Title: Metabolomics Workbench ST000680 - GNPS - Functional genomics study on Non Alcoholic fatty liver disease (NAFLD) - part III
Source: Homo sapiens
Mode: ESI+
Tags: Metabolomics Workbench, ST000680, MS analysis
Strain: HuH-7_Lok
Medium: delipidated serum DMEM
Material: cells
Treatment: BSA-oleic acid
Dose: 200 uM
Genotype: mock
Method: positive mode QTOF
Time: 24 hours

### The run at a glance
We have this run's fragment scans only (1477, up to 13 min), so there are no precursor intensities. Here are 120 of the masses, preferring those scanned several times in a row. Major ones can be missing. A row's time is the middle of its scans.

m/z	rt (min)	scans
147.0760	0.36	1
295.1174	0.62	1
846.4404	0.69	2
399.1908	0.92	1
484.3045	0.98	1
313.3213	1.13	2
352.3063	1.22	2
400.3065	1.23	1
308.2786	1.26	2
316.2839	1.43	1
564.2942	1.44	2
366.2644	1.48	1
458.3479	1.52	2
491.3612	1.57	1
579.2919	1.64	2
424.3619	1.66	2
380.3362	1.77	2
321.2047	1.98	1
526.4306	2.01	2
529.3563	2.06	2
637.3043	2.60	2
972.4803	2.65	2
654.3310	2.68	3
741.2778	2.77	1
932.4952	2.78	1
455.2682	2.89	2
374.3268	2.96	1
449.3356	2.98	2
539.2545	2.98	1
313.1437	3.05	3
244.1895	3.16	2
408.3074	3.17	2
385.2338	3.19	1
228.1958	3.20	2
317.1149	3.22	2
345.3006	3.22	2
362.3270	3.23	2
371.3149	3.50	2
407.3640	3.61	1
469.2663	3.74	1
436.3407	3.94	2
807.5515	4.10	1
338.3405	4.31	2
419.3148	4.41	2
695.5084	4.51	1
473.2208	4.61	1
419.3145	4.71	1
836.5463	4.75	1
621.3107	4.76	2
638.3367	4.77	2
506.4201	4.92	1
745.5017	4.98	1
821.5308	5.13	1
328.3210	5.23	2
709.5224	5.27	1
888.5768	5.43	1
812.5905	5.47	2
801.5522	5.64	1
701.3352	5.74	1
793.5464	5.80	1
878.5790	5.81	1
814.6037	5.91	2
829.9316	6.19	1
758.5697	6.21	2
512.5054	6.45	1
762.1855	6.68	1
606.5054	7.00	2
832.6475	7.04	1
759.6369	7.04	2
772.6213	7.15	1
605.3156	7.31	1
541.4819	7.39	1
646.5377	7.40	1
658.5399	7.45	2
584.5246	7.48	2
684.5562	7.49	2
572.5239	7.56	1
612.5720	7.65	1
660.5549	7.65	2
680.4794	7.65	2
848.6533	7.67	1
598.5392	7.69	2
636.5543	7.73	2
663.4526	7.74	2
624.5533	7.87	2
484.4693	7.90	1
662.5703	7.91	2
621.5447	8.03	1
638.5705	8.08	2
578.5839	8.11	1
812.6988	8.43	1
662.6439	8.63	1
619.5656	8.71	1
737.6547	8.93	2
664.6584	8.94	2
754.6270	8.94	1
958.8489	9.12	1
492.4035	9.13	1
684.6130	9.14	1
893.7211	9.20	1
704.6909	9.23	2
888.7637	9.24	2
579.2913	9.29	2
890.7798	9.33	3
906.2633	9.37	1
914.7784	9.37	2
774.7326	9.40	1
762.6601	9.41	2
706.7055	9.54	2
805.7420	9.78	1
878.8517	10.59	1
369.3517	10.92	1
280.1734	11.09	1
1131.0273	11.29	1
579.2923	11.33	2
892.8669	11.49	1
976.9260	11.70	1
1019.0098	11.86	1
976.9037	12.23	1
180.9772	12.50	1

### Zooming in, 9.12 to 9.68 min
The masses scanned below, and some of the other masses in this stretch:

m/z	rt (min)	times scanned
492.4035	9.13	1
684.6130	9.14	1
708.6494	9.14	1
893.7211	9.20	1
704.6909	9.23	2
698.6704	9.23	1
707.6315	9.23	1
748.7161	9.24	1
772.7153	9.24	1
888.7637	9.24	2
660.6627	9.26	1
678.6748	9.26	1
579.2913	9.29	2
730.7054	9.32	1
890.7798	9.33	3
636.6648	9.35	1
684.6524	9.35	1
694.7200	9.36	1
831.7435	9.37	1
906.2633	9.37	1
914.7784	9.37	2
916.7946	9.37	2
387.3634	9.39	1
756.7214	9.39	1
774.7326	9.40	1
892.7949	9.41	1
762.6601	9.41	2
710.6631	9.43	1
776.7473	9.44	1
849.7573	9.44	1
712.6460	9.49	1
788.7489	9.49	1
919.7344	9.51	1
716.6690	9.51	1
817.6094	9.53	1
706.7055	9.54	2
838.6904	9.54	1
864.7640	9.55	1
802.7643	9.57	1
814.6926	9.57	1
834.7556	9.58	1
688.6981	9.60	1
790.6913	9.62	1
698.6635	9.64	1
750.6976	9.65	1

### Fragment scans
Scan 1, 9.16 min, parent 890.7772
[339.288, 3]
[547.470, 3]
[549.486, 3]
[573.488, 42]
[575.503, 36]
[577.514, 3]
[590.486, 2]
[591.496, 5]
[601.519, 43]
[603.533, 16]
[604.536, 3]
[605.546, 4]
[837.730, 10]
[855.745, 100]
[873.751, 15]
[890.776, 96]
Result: Best ion formula, uncertain: C55H104NO7+.
Peak formulas, by exact mass:
- m/z 573.488 C37H65O4+
- m/z 575.503 C37H67O4+
- m/z 591.496 C37H67O5+
- m/z 601.519 C39H69O4+
- m/z 603.533 C39H71O4+
- m/z 837.730 C55H97O5+ (2 H2O + NH3 lost)
- m/z 855.745 C55H99O6+ (H2O + NH3 lost)
- m/z 873.751 C55H101O7+ (NH3 lost)
- m/z 890.776 C55H104NO7+ precursor

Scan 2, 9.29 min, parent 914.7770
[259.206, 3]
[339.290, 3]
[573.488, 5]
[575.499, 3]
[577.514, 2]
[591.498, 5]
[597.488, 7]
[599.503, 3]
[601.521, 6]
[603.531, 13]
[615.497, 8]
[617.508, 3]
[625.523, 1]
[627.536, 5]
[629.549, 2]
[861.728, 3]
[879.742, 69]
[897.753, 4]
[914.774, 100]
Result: Best ion formula, uncertain: C57H104NO7+.
Peak formulas, by exact mass:
- m/z 259.206 C18H27O+
- m/z 339.290 C21H39O3+
- m/z 573.488 C37H65O4+
- m/z 591.498 C37H67O5+
- m/z 597.488 C39H65O4+
- m/z 601.521 C39H69O4+
- m/z 603.531 C39H71O4+
- m/z 615.497 C39H67O5+
- m/z 627.536 C41H71O4+
- m/z 861.728 C57H97O5+ (2 H2O + NH3 lost)
- m/z 879.742 C57H99O6+ (H2O + NH3 lost)
- m/z 897.753 C57H101O7+ (NH3 lost)
- m/z 914.774 C57H104NO7+ precursor

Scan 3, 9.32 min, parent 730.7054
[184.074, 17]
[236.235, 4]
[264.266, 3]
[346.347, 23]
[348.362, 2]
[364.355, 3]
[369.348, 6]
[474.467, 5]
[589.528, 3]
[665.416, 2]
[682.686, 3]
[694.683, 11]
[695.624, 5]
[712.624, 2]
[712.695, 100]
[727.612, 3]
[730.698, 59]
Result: Ion C48H92NO3+, likely [M+H]+ of C48H91NO3; structure open.
Peak formulas, by exact mass:
- m/z 346.347 C24H44N+
- m/z 474.467 C32H60NO+
- m/z 694.683 C48H88NO+ (2 H2O lost)
- m/z 712.695 C48H90NO2+ (H2O lost)
- m/z 730.698 C48H92NO3+ precursor

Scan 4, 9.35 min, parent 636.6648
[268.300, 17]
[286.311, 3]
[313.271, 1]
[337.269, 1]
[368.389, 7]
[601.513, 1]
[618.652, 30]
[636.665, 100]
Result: [M+H]+ of C42H85NO2; a weak lead is N-[(2S,3R)-3-hydroxyoctadecan-2-yl]tetracosanamide, CCCCCCCCCCCCCCCCCCCCCCCC(=O)NC(C)C(O)CCCCCCCCCCCCCCC or something close to it.
Peak formulas, by exact mass:
- m/z 268.300 C18H38N+
- m/z 286.311 C18H40NO+
- m/z 368.389 C24H50NO+
- m/z 618.652 C42H84NO+ (H2O lost)
- m/z 636.665 C42H86NO2+ precursor

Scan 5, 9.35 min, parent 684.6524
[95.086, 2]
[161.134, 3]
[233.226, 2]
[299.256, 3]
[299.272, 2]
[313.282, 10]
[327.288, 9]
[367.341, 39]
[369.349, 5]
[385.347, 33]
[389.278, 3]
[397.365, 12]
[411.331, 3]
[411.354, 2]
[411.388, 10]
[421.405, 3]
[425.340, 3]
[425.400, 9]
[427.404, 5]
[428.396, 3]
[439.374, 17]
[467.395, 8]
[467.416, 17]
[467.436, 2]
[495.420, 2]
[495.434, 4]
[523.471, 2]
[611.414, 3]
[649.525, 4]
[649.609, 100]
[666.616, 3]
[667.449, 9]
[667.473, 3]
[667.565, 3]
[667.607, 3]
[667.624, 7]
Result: Ion C42H86NO5+, likely [M+NH4]+ of C42H82O5; structure open.

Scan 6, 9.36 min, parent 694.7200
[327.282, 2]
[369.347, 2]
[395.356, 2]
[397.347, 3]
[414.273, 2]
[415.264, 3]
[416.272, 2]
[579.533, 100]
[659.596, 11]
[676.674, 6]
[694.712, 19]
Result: Reads as inorganic or metal-containing ion.

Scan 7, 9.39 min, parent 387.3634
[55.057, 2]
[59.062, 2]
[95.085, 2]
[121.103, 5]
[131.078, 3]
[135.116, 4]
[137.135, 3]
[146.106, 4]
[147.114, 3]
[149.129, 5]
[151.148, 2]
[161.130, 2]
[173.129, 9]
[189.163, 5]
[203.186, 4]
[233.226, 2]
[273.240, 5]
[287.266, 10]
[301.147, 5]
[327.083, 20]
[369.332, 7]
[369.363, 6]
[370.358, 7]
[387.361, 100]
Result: Small ions: 151.148 C11H19+, 95.085 C7H11+.

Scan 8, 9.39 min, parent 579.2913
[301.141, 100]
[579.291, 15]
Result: Best ion formula, uncertain: C32H44NaO8+. A better scan would help confirm this.
Peak formulas, by exact mass:
- m/z 301.141 C16H22NaO4+
- m/z 579.291 C32H44NaO8+ precursor

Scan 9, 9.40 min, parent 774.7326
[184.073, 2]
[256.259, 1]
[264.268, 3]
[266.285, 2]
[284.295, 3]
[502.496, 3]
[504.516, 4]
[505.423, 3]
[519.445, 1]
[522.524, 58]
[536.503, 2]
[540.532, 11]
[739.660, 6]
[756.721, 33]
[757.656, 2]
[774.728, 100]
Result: Ion C50H96NO4+, likely [M+H]+ of C50H95NO4; structure open. A better scan would help confirm this.
Peak formulas, by exact mass:
- m/z 264.268 C18H34N+
- m/z 284.295 C18H38NO+
- m/z 502.496 C34H64NO+
- m/z 504.516 C34H66NO+
- m/z 505.423 C32H57O4+
- m/z 522.524 C34H68NO2+
- m/z 540.532 C34H70NO3+
- m/z 756.721 C50H94NO3+ (H2O lost)
- m/z 774.728 C50H96NO4+ precursor

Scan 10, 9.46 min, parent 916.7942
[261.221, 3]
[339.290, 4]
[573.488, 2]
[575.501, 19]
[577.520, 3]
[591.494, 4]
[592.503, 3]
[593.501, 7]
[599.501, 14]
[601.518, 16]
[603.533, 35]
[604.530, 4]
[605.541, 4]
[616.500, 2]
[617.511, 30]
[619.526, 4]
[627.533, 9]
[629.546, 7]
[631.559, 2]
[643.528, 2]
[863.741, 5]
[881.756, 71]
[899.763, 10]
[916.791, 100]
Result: C57H102O7, [M+NH4]+: TG 54:4;O or an isomer (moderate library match). Sum composition; the individual chains are not resolved.
Peak formulas, by exact mass:
- m/z 261.221 C18H29O+
- m/z 339.290 C21H39O3+
- m/z 599.501 C39H67O4+
- m/z 601.518 C39H69O4+
- m/z 603.533 C39H71O4+
- m/z 604.530 C38H70NO4+
- m/z 617.511 C39H69O5+
- m/z 881.756 C57H101O6+ (H2O + NH3 lost)
- m/z 916.791 C57H106NO7+ precursor

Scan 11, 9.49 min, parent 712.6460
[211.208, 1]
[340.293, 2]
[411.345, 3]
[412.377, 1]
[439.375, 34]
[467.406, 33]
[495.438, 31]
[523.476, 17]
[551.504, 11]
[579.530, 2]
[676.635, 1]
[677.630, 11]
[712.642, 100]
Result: Composition C43H86NO6+; not identified further. Class: Glycerolipids.
Peak formulas, by exact mass:
- m/z 411.345 C25H47O4+
- m/z 439.375 C27H51O4+
- m/z 495.438 C31H59O4+
- m/z 523.476 C33H63O4+
- m/z 551.504 C35H67O4+
- m/z 712.642 C43H86NO6+ precursor

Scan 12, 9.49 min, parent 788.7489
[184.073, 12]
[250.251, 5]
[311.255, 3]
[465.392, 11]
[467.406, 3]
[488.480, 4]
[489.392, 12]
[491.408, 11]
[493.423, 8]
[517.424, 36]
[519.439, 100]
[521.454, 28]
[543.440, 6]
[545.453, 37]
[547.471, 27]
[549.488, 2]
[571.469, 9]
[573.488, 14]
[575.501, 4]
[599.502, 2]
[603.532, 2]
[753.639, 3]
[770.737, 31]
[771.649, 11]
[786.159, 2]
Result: Best ion formula, uncertain: C51H98NO4+.
Peak formulas, by exact mass:
- m/z 250.251 C17H32N+
- m/z 465.392 C29H53O4+
- m/z 488.480 C33H62NO+
- m/z 491.408 C31H55O4+
- m/z 493.423 C31H57O4+
- m/z 519.439 C33H59O4+
- m/z 521.454 C33H61O4+
- m/z 547.471 C35H63O4+
- m/z 575.501 C37H67O4+
- m/z 770.737 C51H96NO3+ (H2O lost)

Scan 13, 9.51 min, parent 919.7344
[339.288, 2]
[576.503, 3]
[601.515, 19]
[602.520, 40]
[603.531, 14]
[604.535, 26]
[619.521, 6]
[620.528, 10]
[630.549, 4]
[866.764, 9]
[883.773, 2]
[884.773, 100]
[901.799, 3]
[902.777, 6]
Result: Composition C57H100NaO7+; not identified further. This ion alone may not settle the call.

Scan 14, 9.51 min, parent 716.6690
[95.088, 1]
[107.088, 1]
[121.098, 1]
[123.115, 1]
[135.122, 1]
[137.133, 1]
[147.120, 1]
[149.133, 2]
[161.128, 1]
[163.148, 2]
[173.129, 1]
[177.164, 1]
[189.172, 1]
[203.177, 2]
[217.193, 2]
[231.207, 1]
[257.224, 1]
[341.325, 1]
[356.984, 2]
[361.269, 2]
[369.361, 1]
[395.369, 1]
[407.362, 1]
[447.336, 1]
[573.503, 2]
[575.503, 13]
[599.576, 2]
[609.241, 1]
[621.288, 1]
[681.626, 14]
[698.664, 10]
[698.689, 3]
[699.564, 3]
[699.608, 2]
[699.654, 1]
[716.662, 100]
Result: Small ions: 163.148 C12H19+, 149.133 C11H17+, 137.133 C10H17+.

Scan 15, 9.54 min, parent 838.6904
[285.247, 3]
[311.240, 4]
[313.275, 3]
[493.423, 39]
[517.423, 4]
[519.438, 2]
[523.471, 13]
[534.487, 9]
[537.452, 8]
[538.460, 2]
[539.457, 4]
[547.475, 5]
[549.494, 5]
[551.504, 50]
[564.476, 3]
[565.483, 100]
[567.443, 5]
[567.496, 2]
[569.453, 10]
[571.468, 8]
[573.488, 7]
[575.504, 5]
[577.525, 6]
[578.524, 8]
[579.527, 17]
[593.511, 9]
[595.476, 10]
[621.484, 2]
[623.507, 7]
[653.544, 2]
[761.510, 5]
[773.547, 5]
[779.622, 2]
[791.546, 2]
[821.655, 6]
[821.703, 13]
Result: Ion C53H92NO6+, likely [M+NH4]+ of C53H88O6; structure open. Class: Glycerolipids.
Peak formulas, by exact mass:
- m/z 493.423 C31H57O4+
- m/z 523.471 C33H63O4+
- m/z 534.487 C34H64NO3+
- m/z 537.452 C33H61O5+
- m/z 551.504 C35H67O4+
- m/z 565.483 C35H65O5+
- m/z 567.443 C37H59O4+
- m/z 569.453 C37H61O4+
- m/z 571.468 C37H63O4+
- m/z 573.488 C37H65O4+
- m/z 575.504 C37H67O4+
- m/z 593.511 C37H69O5+
- m/z 595.476 C39H63O4+
- m/z 623.507 C41H67O4+

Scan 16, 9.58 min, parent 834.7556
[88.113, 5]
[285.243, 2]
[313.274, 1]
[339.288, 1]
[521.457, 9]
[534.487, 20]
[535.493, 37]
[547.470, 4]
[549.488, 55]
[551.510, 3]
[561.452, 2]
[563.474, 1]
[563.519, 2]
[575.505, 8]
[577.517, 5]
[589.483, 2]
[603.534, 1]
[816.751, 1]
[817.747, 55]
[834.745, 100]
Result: Precursor ion composition C52H100NO6+; no structure assigned.
Peak formulas, by exact mass:
- m/z 88.113 C5H14N+
- m/z 521.457 C33H61O4+
- m/z 534.487 C34H64NO3+
- m/z 547.470 C35H63O4+
- m/z 549.488 C35H65O4+
- m/z 575.505 C37H67O4+
- m/z 577.517 C37H69O4+
- m/z 817.747 C52H99NO5+•
- m/z 834.745 C52H100NO6+ precursor

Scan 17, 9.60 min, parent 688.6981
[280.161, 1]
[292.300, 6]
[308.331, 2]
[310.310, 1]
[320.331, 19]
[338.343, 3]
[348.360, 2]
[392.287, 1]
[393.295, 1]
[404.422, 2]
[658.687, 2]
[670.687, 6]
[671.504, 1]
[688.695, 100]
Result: Composition C46H90NO2+; not identified further.
Peak formulas, by exact mass:
- m/z 292.300 C20H38N+
- m/z 308.331 C21H42N+
- m/z 310.310 C20H40NO+
- m/z 320.331 C22H42N+
- m/z 338.343 C22H44NO+
- m/z 348.360 C24H46N+
- m/z 404.422 C28H54N+
- m/z 658.687 C45H88NO+ (CH2O lost)
- m/z 670.687 C46H88NO+ (H2O lost)
- m/z 688.695 C46H90NO2+ precursor

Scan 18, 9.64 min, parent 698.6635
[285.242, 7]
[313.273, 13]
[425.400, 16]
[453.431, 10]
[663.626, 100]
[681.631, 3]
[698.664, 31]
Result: Best ion formula, uncertain: C43H88NO5+.
Peak formulas, by exact mass:
- m/z 285.242 C17H33O3+
- m/z 313.273 C19H37O3+
- m/z 425.400 C27H53O3+
- m/z 453.431 C29H57O3+
- m/z 663.626 C43H83O4+ (H2O + NH3 lost)
- m/z 698.664 C43H88NO5+ precursor

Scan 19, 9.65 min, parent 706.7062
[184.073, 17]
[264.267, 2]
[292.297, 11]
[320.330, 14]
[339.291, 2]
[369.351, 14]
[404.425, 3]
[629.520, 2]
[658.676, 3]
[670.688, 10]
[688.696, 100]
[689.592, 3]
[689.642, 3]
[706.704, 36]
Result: Ion C46H92NO3+, likely [M+H]+ of C46H91NO3; structure open.
Peak formulas, by exact mass:
- m/z 320.330 C22H42N+
- m/z 369.351 C27H45+
- m/z 670.688 C46H88NO+ (2 H2O lost)
- m/z 688.696 C46H90NO2+ (H2O lost)
- m/z 706.704 C46H92NO3+ precursor

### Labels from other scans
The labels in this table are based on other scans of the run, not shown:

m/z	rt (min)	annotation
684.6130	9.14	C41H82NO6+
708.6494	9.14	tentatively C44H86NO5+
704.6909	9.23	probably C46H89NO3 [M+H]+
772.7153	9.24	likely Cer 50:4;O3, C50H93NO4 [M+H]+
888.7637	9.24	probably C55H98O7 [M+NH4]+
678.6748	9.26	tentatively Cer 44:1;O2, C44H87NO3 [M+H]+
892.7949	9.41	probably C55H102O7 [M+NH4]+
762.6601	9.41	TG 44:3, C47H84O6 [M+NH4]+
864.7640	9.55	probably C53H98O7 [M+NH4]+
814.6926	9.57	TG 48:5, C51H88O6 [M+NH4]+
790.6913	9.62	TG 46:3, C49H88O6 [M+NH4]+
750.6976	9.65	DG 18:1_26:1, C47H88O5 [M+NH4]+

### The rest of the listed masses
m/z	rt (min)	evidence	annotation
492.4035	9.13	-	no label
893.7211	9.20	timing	probably [M+Na]+ of the molecule that gives 888.7637 (C55H98O7)
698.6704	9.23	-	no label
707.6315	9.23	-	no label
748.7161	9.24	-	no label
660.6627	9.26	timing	probably [M+H-H2O]+ of the molecule that gives 678.6748 (tentatively Cer 44:1;O2)
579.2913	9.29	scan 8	tentatively C32H44NaO8+
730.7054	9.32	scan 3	probably C48H91NO3 [M+H]+
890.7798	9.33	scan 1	tentatively C55H104NO7+
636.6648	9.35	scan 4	tentatively N-[(2S,3R)-3-hydroxyoctadecan-2-yl]tetracosanamide or an isomer, C42H85NO2 [M+H]+
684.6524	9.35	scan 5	probably C42H82O5 [M+NH4]+
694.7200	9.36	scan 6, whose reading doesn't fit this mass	no label
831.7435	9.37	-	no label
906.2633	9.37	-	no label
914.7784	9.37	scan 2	tentatively C57H104NO7+
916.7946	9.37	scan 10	tentatively TG 54:4;O or an isomer, C57H102O7 [M+NH4]+
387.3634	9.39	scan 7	no label
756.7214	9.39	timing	probably [M+H-H2O]+ of the molecule that gives 774.7326 (C50H95NO4)
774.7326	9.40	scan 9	probably C50H95NO4 [M+H]+
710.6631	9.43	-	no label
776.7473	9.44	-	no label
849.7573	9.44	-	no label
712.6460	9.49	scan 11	C43H86NO6+
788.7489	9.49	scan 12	tentatively C51H98NO4+
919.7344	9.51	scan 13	probably C57H100NaO7+
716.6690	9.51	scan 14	no label
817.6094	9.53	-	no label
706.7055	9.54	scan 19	probably C46H91NO3 [M+H]+
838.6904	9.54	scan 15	probably C53H88O6 [M+NH4]+
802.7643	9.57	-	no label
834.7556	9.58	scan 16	C52H100NO6+
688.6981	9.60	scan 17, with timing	probably [M+H-H2O]+ of the molecule that gives 706.7055 (C46H91NO3)
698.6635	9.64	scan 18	tentatively C43H88NO5+

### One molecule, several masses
- At 9.24 min, 2 masses probably come from one molecule, C55H98O7: 888.7637 [M+NH4]+ and 893.7211 [M+Na]+.
- At 9.26 min, 2 masses probably come from one molecule, tentatively Cer 44:1;O2 (C44H87NO3): 678.6748 [M+H]+ and 660.6627 [M+H-H2O]+.
- At 9.40 min, 2 masses probably come from one molecule, C50H95NO4: 774.7326 [M+H]+ and 756.7214 [M+H-H2O]+.
- At 9.54 min, 2 masses probably come from one molecule, C46H91NO3: 706.7055 [M+H]+ and 688.6981 [M+H-H2O]+.